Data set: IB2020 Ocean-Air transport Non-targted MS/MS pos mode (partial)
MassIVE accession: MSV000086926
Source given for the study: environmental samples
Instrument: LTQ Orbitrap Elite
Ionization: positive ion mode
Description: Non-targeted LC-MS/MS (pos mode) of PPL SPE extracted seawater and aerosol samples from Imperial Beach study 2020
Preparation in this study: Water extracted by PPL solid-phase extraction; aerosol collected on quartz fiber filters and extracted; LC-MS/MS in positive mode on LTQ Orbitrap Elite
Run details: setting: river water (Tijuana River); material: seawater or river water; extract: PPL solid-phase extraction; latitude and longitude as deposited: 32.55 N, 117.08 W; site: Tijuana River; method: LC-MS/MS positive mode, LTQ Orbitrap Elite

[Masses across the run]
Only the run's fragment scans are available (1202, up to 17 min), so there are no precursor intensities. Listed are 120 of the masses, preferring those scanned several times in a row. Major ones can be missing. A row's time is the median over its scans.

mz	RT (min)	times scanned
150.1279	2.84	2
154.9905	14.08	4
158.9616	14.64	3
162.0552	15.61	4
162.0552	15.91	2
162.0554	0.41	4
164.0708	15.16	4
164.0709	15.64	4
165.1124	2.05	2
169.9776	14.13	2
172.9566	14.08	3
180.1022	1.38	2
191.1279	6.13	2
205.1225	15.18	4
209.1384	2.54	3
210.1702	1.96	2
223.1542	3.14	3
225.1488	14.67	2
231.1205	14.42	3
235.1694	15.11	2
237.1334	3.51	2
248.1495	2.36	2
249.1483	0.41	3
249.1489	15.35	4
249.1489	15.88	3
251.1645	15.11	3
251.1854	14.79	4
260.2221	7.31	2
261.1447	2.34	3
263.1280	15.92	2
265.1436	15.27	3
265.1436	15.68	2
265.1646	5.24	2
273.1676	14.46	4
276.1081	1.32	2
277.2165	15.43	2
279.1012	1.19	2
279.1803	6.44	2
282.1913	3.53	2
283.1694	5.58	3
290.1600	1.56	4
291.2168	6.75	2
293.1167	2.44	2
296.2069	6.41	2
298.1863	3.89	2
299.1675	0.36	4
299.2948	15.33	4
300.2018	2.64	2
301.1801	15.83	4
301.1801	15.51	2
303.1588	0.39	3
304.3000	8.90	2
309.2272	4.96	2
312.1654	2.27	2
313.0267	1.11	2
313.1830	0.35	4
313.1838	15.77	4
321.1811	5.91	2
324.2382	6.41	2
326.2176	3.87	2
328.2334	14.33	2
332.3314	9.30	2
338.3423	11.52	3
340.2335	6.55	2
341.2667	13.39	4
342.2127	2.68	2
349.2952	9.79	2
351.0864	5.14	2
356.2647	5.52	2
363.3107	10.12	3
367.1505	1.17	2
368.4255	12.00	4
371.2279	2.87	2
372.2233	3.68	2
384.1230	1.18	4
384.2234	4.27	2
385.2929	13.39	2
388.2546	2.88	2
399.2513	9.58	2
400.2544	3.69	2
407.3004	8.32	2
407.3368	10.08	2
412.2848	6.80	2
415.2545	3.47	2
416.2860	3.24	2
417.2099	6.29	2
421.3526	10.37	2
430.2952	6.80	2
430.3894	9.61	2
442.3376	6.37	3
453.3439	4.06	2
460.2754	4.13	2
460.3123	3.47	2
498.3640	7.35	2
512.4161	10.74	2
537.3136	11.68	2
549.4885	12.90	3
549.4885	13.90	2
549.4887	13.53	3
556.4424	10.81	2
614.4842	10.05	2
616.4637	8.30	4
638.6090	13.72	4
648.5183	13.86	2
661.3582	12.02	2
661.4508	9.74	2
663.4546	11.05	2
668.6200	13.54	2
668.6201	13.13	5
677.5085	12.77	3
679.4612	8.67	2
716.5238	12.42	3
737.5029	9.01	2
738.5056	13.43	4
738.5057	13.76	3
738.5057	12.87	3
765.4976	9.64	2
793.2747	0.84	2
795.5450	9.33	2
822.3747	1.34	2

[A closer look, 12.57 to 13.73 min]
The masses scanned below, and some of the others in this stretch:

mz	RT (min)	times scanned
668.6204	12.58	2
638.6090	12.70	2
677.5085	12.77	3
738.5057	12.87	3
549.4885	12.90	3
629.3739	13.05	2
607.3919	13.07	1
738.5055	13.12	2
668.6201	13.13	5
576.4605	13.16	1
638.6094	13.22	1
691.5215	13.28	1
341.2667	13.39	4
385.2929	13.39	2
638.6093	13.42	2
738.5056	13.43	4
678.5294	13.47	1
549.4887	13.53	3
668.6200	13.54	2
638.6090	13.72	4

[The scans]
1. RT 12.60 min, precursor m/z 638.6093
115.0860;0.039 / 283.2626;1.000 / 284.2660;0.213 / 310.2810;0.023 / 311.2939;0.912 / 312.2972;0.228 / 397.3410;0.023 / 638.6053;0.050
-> Best ion formula, uncertain: C40H80NO4+. (p = 0.85).
Assigned peaks:
283.2626 C18H35O2+
311.2939 C20H39O2+
638.6053 C40H80NO4+ precursor

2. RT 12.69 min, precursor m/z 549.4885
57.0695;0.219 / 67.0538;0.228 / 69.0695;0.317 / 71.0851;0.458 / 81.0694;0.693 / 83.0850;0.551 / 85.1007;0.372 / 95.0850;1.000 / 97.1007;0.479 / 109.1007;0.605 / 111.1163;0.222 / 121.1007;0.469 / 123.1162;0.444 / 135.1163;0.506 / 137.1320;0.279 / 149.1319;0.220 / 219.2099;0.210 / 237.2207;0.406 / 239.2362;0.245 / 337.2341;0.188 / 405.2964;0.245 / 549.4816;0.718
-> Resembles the [M+H-H2O]+ spectrum of DG 34:1 (m/z 577.5190); the precursor differs by -C2H4. Ion formula C35H65O4+. The link is tentative.
Assigned peaks:
57.0695 C4H9+
67.0538 C5H7+
69.0695 C5H9+
71.0851 C5H11+
81.0694 C6H9+
83.0850 C6H11+
85.1007 C6H13+
95.0850 C7H11+
97.1007 C7H13+
109.1007 C8H13+
111.1163 C8H15+
121.1007 C9H13+
123.1162 C9H15+
135.1163 C10H15+
137.1320 C10H17+
149.1319 C11H17+
219.2099 C16H27+
237.2207 C16H29O+
239.2362 C16H31O+
549.4816 C35H65O4+ precursor

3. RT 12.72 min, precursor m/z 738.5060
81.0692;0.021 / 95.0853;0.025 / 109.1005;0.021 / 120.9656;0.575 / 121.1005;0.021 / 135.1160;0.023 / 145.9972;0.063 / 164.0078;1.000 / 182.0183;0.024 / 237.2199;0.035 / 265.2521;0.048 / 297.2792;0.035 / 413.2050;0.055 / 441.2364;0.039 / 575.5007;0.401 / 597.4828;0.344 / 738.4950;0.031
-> C39H74NNaO8P+; most likely C39H74NO8P as [M+Na]+. No structure assigned. (p = 0.92). Class: Glycerophospholipids.
Assigned peaks:
145.9972 C2H6NNaO3P+
164.0078 C2H8NNaO4P+
265.2521 C18H33O+
413.2050 C19H35NaO6P+
575.5007 C37H67O4+ (loss of C2H7NNaO4P)
738.4950 C39H74NNaO8P+ precursor

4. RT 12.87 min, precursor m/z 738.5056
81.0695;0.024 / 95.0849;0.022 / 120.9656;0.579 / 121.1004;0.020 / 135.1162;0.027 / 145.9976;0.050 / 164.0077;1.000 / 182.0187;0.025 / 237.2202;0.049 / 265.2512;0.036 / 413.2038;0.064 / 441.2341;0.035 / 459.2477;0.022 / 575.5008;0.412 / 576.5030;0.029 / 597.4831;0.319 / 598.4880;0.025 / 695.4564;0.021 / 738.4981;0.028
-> C39H74NNaO8P+; most likely C39H74NO8P as [M+Na]+. No structure assigned. (p = 0.92). Class: Glycerophospholipids.
Assigned peaks:
145.9976 C2H6NNaO3P+
164.0077 C2H8NNaO4P+
237.2202 C16H29O+
413.2038 C19H35NaO6P+
575.5008 C37H67O4+ (loss of C2H7NNaO4P)
738.4981 C39H74NNaO8P+ precursor

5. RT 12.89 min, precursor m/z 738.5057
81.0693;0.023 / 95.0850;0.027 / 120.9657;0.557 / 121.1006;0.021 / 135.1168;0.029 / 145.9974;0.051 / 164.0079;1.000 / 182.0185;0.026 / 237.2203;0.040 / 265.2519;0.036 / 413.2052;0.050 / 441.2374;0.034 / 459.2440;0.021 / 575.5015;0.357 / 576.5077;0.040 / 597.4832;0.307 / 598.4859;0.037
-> C39H74NNaO8P+; most likely C39H74NO8P as [M+Na]+. No structure assigned. (p = 0.91). Class: Glycerophospholipids.
Assigned peaks:
145.9974 C2H6NNaO3P+
164.0079 C2H8NNaO4P+
413.2052 C19H35NaO6P+
575.5015 C37H67O4+ (loss of C2H7NNaO4P)

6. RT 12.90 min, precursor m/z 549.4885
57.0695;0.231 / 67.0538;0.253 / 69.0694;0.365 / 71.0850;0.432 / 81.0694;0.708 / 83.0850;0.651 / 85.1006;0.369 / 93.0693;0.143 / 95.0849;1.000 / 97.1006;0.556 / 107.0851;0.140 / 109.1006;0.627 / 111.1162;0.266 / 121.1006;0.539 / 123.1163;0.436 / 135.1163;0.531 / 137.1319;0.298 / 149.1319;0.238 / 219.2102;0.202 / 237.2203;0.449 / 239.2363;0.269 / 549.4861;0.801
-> Composition C35H65O4+; not identified further. (p = 1.00). Class: Glycerolipids.
Assigned peaks:
57.0695 C4H9+
67.0538 C5H7+
69.0694 C5H9+
71.0850 C5H11+
81.0694 C6H9+
83.0850 C6H11+
85.1006 C6H13+
93.0693 C7H9+
95.0849 C7H11+
97.1006 C7H13+
107.0851 C8H11+
109.1006 C8H13+
111.1162 C8H15+
121.1006 C9H13+
123.1163 C9H15+
135.1163 C10H15+
137.1319 C10H17+
149.1319 C11H17+
219.2102 C16H27+
237.2203 C16H29O+
239.2363 C16H31O+
549.4861 C35H65O4+ precursor

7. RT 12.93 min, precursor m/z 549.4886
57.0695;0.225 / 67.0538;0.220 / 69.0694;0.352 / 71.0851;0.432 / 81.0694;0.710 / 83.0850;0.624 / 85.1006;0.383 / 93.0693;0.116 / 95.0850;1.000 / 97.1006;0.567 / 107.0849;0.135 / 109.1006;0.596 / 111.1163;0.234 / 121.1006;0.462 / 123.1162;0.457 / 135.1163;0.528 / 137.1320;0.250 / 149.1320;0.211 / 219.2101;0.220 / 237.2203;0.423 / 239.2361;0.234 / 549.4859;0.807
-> Composition C35H65O4+; not identified further. (p = 1.00). Class: Glycerolipids.
Assigned peaks:
57.0695 C4H9+
67.0538 C5H7+
69.0694 C5H9+
71.0851 C5H11+
81.0694 C6H9+
83.0850 C6H11+
85.1006 C6H13+
93.0693 C7H9+
95.0850 C7H11+
97.1006 C7H13+
107.0849 C8H11+
109.1006 C8H13+
111.1163 C8H15+
121.1006 C9H13+
123.1162 C9H15+
135.1163 C10H15+
137.1320 C10H17+
149.1320 C11H17+
219.2101 C16H27+
237.2203 C16H29O+
239.2361 C16H31O+
549.4859 C35H65O4+ precursor

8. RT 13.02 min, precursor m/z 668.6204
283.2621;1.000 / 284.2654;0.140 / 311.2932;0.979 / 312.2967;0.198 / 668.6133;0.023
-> Best ion formula, uncertain: C41H82NO5+.
Assigned peaks:
283.2621 C18H35O2+
311.2932 C20H39O2+
668.6133 C41H82NO5+ precursor

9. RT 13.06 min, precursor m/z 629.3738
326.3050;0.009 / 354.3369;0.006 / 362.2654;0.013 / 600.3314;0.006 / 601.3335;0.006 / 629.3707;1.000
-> Composition C38H55NaO4P+; not identified further. This ion alone may not settle the call.

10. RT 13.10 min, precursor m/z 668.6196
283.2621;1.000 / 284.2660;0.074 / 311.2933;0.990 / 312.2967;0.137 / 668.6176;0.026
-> Best ion formula, uncertain: C41H82NO5+.
Assigned peaks:
283.2621 C18H35O2+
311.2933 C20H39O2+
668.6176 C41H82NO5+ precursor

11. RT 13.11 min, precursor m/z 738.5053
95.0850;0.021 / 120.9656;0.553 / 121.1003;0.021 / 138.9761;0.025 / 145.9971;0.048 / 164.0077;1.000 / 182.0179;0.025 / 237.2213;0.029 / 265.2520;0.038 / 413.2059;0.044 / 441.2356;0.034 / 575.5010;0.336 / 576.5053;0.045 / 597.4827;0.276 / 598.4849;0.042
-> C39H74NNaO8P+; most likely C39H74NO8P as [M+Na]+. No structure assigned. (p = 0.91). Class: Glycerophospholipids.
Assigned peaks:
145.9971 C2H6NNaO3P+
164.0077 C2H8NNaO4P+
413.2059 C21H34O6P+
575.5010 C37H67O4+ (loss of C2H7NNaO4P)
597.4827 C37H66NaO4+ (loss of C2H8NO4P)

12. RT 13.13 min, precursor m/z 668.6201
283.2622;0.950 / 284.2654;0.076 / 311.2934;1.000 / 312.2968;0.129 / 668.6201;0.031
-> Best ion formula, uncertain: C41H82NO5+.
Assigned peaks:
283.2622 C18H35O2+
311.2934 C20H39O2+
668.6201 C41H82NO5+ precursor

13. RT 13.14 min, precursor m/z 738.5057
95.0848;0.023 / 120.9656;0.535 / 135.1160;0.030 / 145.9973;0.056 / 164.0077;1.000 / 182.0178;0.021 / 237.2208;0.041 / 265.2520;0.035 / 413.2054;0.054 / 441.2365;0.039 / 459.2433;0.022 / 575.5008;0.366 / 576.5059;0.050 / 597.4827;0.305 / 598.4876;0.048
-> C39H74NNaO8P+; most likely C39H74NO8P as [M+Na]+. No structure assigned. (p = 0.91). Class: Glycerophospholipids.
Assigned peaks:
145.9973 C2H6NNaO3P+
164.0077 C2H8NNaO4P+
237.2208 C16H29O+
413.2054 C19H35NaO6P+
575.5008 C37H67O4+ (loss of C2H7NNaO4P)
597.4827 C37H66NaO4+ (loss of C2H8NO4P)

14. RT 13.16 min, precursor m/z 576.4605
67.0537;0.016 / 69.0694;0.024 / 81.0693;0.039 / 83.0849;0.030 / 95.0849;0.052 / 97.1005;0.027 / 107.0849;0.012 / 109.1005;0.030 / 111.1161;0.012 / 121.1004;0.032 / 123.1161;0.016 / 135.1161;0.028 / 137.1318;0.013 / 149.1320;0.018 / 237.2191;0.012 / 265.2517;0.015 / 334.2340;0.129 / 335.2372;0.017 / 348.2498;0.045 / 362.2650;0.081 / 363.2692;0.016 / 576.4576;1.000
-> C33H63NNaO5+; most likely C33H63NO5 as [M+Na]+. No structure assigned. (p = 0.90). Class: Carboxylic acids and derivatives.
Assigned peaks:
67.0537 C5H7+
69.0694 C5H9+
81.0693 C6H9+
83.0849 C6H11+
95.0849 C7H11+
97.1005 C7H13+
107.0849 C8H11+
109.1005 C8H13+
111.1161 C8H15+
121.1004 C9H13+
123.1161 C9H15+
135.1161 C10H15+
137.1318 C10H17+
149.1320 C11H17+
265.2517 C18H33O+
334.2340 C18H33NNaO3+
348.2498 C19H35NNaO3+
362.2650 C20H37NNaO3+
576.4576 C33H63NNaO5+ precursor
Ranked candidates for C33H63NO5 [M+Na]+:
19% NAGly 15:0/16:0, CCCCCCCCCCCCCCC(=O)OC(CCCCCCCC)CCCCCCC(=O)NCC(=O)O
6% Topostin B-553, CCCCCCCCCCCCCC(CC(=O)NCC(=O)O)OC(=O)CCCCCCCCCCCC(C)C
3% CC(C)CCCCCCCCCCCC(=O)OC(CCCCCCCCCCC(C)C)CC(=O)NCC(=O)O
72% other

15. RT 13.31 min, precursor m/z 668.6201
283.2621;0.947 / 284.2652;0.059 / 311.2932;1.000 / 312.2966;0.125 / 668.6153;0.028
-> Best ion formula, uncertain: C41H82NO5+.
Assigned peaks:
283.2621 C18H35O2+
311.2932 C20H39O2+
668.6153 C41H82NO5+ precursor

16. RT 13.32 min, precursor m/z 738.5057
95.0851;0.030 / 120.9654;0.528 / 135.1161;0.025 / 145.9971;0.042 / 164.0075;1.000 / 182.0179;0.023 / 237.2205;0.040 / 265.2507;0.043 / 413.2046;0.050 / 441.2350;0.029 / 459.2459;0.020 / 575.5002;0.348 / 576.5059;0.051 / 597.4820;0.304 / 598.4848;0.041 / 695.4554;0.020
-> C39H74NNaO8P+; most likely C39H74NO8P as [M+Na]+. No structure assigned. (p = 0.92). Class: Glycerophospholipids.
Assigned peaks:
145.9971 C2H6NNaO3P+
164.0075 C2H8NNaO4P+
237.2205 C16H29O+
265.2507 C18H33O+
413.2046 C19H35NaO6P+
575.5002 C37H67O4+ (loss of C2H7NNaO4P)
597.4820 C37H66NaO4+ (loss of C2H8NO4P)

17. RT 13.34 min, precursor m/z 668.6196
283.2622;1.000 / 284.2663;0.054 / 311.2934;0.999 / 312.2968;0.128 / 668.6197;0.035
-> Best ion formula, uncertain: C41H82NO5+.
Assigned peaks:
283.2622 C18H35O2+
311.2934 C20H39O2+
668.6197 C41H82NO5+ precursor

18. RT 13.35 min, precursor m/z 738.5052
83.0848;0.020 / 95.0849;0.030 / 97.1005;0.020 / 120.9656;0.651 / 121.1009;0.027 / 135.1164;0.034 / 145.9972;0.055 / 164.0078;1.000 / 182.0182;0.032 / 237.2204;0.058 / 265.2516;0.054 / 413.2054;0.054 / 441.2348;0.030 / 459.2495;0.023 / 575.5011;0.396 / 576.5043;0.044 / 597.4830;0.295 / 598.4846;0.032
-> C39H74NNaO8P+; most likely C39H74NO8P as [M+Na]+. No structure assigned. (p = 0.89). Class: Glycerophospholipids.
Assigned peaks:
145.9972 C2H6NNaO3P+
164.0078 C2H8NNaO4P+
237.2204 C16H29O+
265.2516 C18H33O+
413.2054 C19H35NaO6P+
575.5011 C37H67O4+ (loss of C2H7NNaO4P)

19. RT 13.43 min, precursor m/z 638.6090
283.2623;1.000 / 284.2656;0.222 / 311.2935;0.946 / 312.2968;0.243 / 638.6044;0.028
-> Best ion formula, uncertain: C40H80NO4+. (p = 0.85).
Assigned peaks:
283.2623 C18H35O2+
311.2935 C20H39O2+
638.6044 C40H80NO4+ precursor

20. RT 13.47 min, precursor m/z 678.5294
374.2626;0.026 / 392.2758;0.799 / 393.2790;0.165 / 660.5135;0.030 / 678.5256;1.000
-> C38H73NNaO7+; most likely C38H73NO7 as [M+Na]+. No structure assigned. (p = 0.77).
Assigned peaks:
392.2758 C21H39NNaO4+
678.5256 C38H73NNaO7+ precursor

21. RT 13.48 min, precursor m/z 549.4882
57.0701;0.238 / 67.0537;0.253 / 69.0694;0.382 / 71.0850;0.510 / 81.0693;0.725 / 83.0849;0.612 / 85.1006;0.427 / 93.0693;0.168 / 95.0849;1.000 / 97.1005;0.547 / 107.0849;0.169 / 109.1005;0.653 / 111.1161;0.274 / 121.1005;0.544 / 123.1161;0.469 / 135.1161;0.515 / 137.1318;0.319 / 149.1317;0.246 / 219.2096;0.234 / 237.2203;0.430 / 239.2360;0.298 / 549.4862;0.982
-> Composition C35H65O4+; not identified further. (p = 1.00). Class: Glycerolipids.
Assigned peaks:
57.0701 C4H9+
67.0537 C5H7+
69.0694 C5H9+
71.0850 C5H11+
81.0693 C6H9+
83.0849 C6H11+
85.1006 C6H13+
93.0693 C7H9+
95.0849 C7H11+
97.1005 C7H13+
107.0849 C8H11+
109.1005 C8H13+
111.1161 C8H15+
121.1005 C9H13+
123.1161 C9H15+
135.1161 C10H15+
137.1318 C10H17+
149.1317 C11H17+
219.2096 C16H27+
237.2203 C16H29O+
239.2360 C16H31O+
549.4862 C35H65O4+ precursor

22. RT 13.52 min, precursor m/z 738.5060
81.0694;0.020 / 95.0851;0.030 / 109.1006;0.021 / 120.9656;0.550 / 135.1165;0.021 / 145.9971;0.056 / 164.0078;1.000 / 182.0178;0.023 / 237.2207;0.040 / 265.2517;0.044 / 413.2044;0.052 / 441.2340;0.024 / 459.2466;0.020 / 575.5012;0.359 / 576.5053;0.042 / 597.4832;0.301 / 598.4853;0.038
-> C39H74NNaO8P+; most likely C39H74NO8P as [M+Na]+. No structure assigned. (p = 0.92). Class: Glycerophospholipids.
Assigned peaks:
145.9971 C2H6NNaO3P+
164.0078 C2H8NNaO4P+
237.2207 C16H29O+
265.2517 C18H33O+
413.2044 C19H35NaO6P+
575.5012 C37H67O4+ (loss of C2H7NNaO4P)

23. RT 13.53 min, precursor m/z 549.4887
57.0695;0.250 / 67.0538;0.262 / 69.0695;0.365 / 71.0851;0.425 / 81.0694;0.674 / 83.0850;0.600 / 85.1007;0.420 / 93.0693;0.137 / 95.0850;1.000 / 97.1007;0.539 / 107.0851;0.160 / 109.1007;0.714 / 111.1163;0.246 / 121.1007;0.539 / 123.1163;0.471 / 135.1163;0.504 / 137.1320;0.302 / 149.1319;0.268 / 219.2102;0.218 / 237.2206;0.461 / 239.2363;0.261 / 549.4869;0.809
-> Composition C35H65O4+; not identified further. (p = 1.00). Class: Glycerolipids.
Assigned peaks:
57.0695 C4H9+
67.0538 C5H7+
69.0695 C5H9+
71.0851 C5H11+
81.0694 C6H9+
83.0850 C6H11+
85.1007 C6H13+
93.0693 C7H9+
95.0850 C7H11+
97.1007 C7H13+
107.0851 C8H11+
109.1007 C8H13+
111.1163 C8H15+
121.1007 C9H13+
123.1163 C9H15+
135.1163 C10H15+
137.1320 C10H17+
149.1319 C11H17+
219.2102 C16H27+
237.2206 C16H29O+
239.2363 C16H31O+
549.4869 C35H65O4+ precursor

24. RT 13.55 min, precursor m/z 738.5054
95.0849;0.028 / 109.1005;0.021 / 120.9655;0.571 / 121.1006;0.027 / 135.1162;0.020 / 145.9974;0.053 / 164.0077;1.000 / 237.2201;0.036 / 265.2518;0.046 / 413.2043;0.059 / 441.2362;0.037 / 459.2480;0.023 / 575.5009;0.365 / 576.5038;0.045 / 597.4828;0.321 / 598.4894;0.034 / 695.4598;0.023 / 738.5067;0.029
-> C39H74NNaO8P+; most likely C39H74NO8P as [M+Na]+. No structure assigned. (p = 0.92). Class: Glycerophospholipids.
Assigned peaks:
145.9974 C2H6NNaO3P+
164.0077 C2H8NNaO4P+
265.2518 C18H33O+
413.2043 C19H35NaO6P+
575.5009 C37H67O4+ (loss of C2H7NNaO4P)
738.5067 C39H74NNaO8P+ precursor

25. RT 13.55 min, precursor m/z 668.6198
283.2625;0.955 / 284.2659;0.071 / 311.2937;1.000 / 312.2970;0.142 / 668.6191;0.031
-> Best ion formula, uncertain: C41H82NO5+.
Assigned peaks:
283.2625 C18H35O2+
311.2937 C20H39O2+
668.6191 C41H82NO5+ precursor

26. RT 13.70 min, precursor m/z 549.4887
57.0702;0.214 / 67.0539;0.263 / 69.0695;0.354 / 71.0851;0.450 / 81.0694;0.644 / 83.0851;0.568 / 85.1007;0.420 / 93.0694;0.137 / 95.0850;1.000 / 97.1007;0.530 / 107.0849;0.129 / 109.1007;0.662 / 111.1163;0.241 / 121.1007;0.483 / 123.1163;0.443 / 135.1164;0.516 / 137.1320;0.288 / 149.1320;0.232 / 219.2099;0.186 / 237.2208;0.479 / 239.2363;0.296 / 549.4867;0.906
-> Composition C35H65O4+; not identified further. (p = 1.00). Class: Glycerolipids.
Assigned peaks:
57.0702 C4H9+
67.0539 C5H7+
69.0695 C5H9+
71.0851 C5H11+
81.0694 C6H9+
83.0851 C6H11+
85.1007 C6H13+
93.0694 C7H9+
95.0850 C7H11+
97.1007 C7H13+
107.0849 C8H11+
109.1007 C8H13+
111.1163 C8H15+
121.1007 C9H13+
123.1163 C9H15+
135.1164 C10H15+
137.1320 C10H17+
149.1320 C11H17+
219.2099 C16H27+
237.2208 C16H29O+
239.2363 C16H31O+
549.4867 C35H65O4+ precursor

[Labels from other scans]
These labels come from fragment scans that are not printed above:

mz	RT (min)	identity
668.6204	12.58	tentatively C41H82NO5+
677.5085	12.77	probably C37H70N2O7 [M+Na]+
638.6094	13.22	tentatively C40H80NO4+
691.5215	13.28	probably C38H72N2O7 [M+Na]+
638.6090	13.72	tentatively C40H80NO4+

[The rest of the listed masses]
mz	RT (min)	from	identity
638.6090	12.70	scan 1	tentatively C40H80NO4+
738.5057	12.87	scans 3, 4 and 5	probably C39H74NO8P [M+Na]+
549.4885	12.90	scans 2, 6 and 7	C35H65O4+
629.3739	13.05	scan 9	probably C38H55NaO4P+
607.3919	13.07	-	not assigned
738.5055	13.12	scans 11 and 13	probably C39H74NO8P [M+Na]+
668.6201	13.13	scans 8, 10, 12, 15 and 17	tentatively C41H82NO5+
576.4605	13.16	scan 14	probably C33H63NO5 [M+Na]+
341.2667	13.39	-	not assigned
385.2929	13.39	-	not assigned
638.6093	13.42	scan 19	tentatively C40H80NO4+
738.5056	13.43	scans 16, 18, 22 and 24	probably C39H74NO8P [M+Na]+
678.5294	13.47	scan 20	probably C38H73NO7 [M+Na]+
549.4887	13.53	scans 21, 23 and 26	C35H65O4+
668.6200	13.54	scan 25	tentatively C41H82NO5+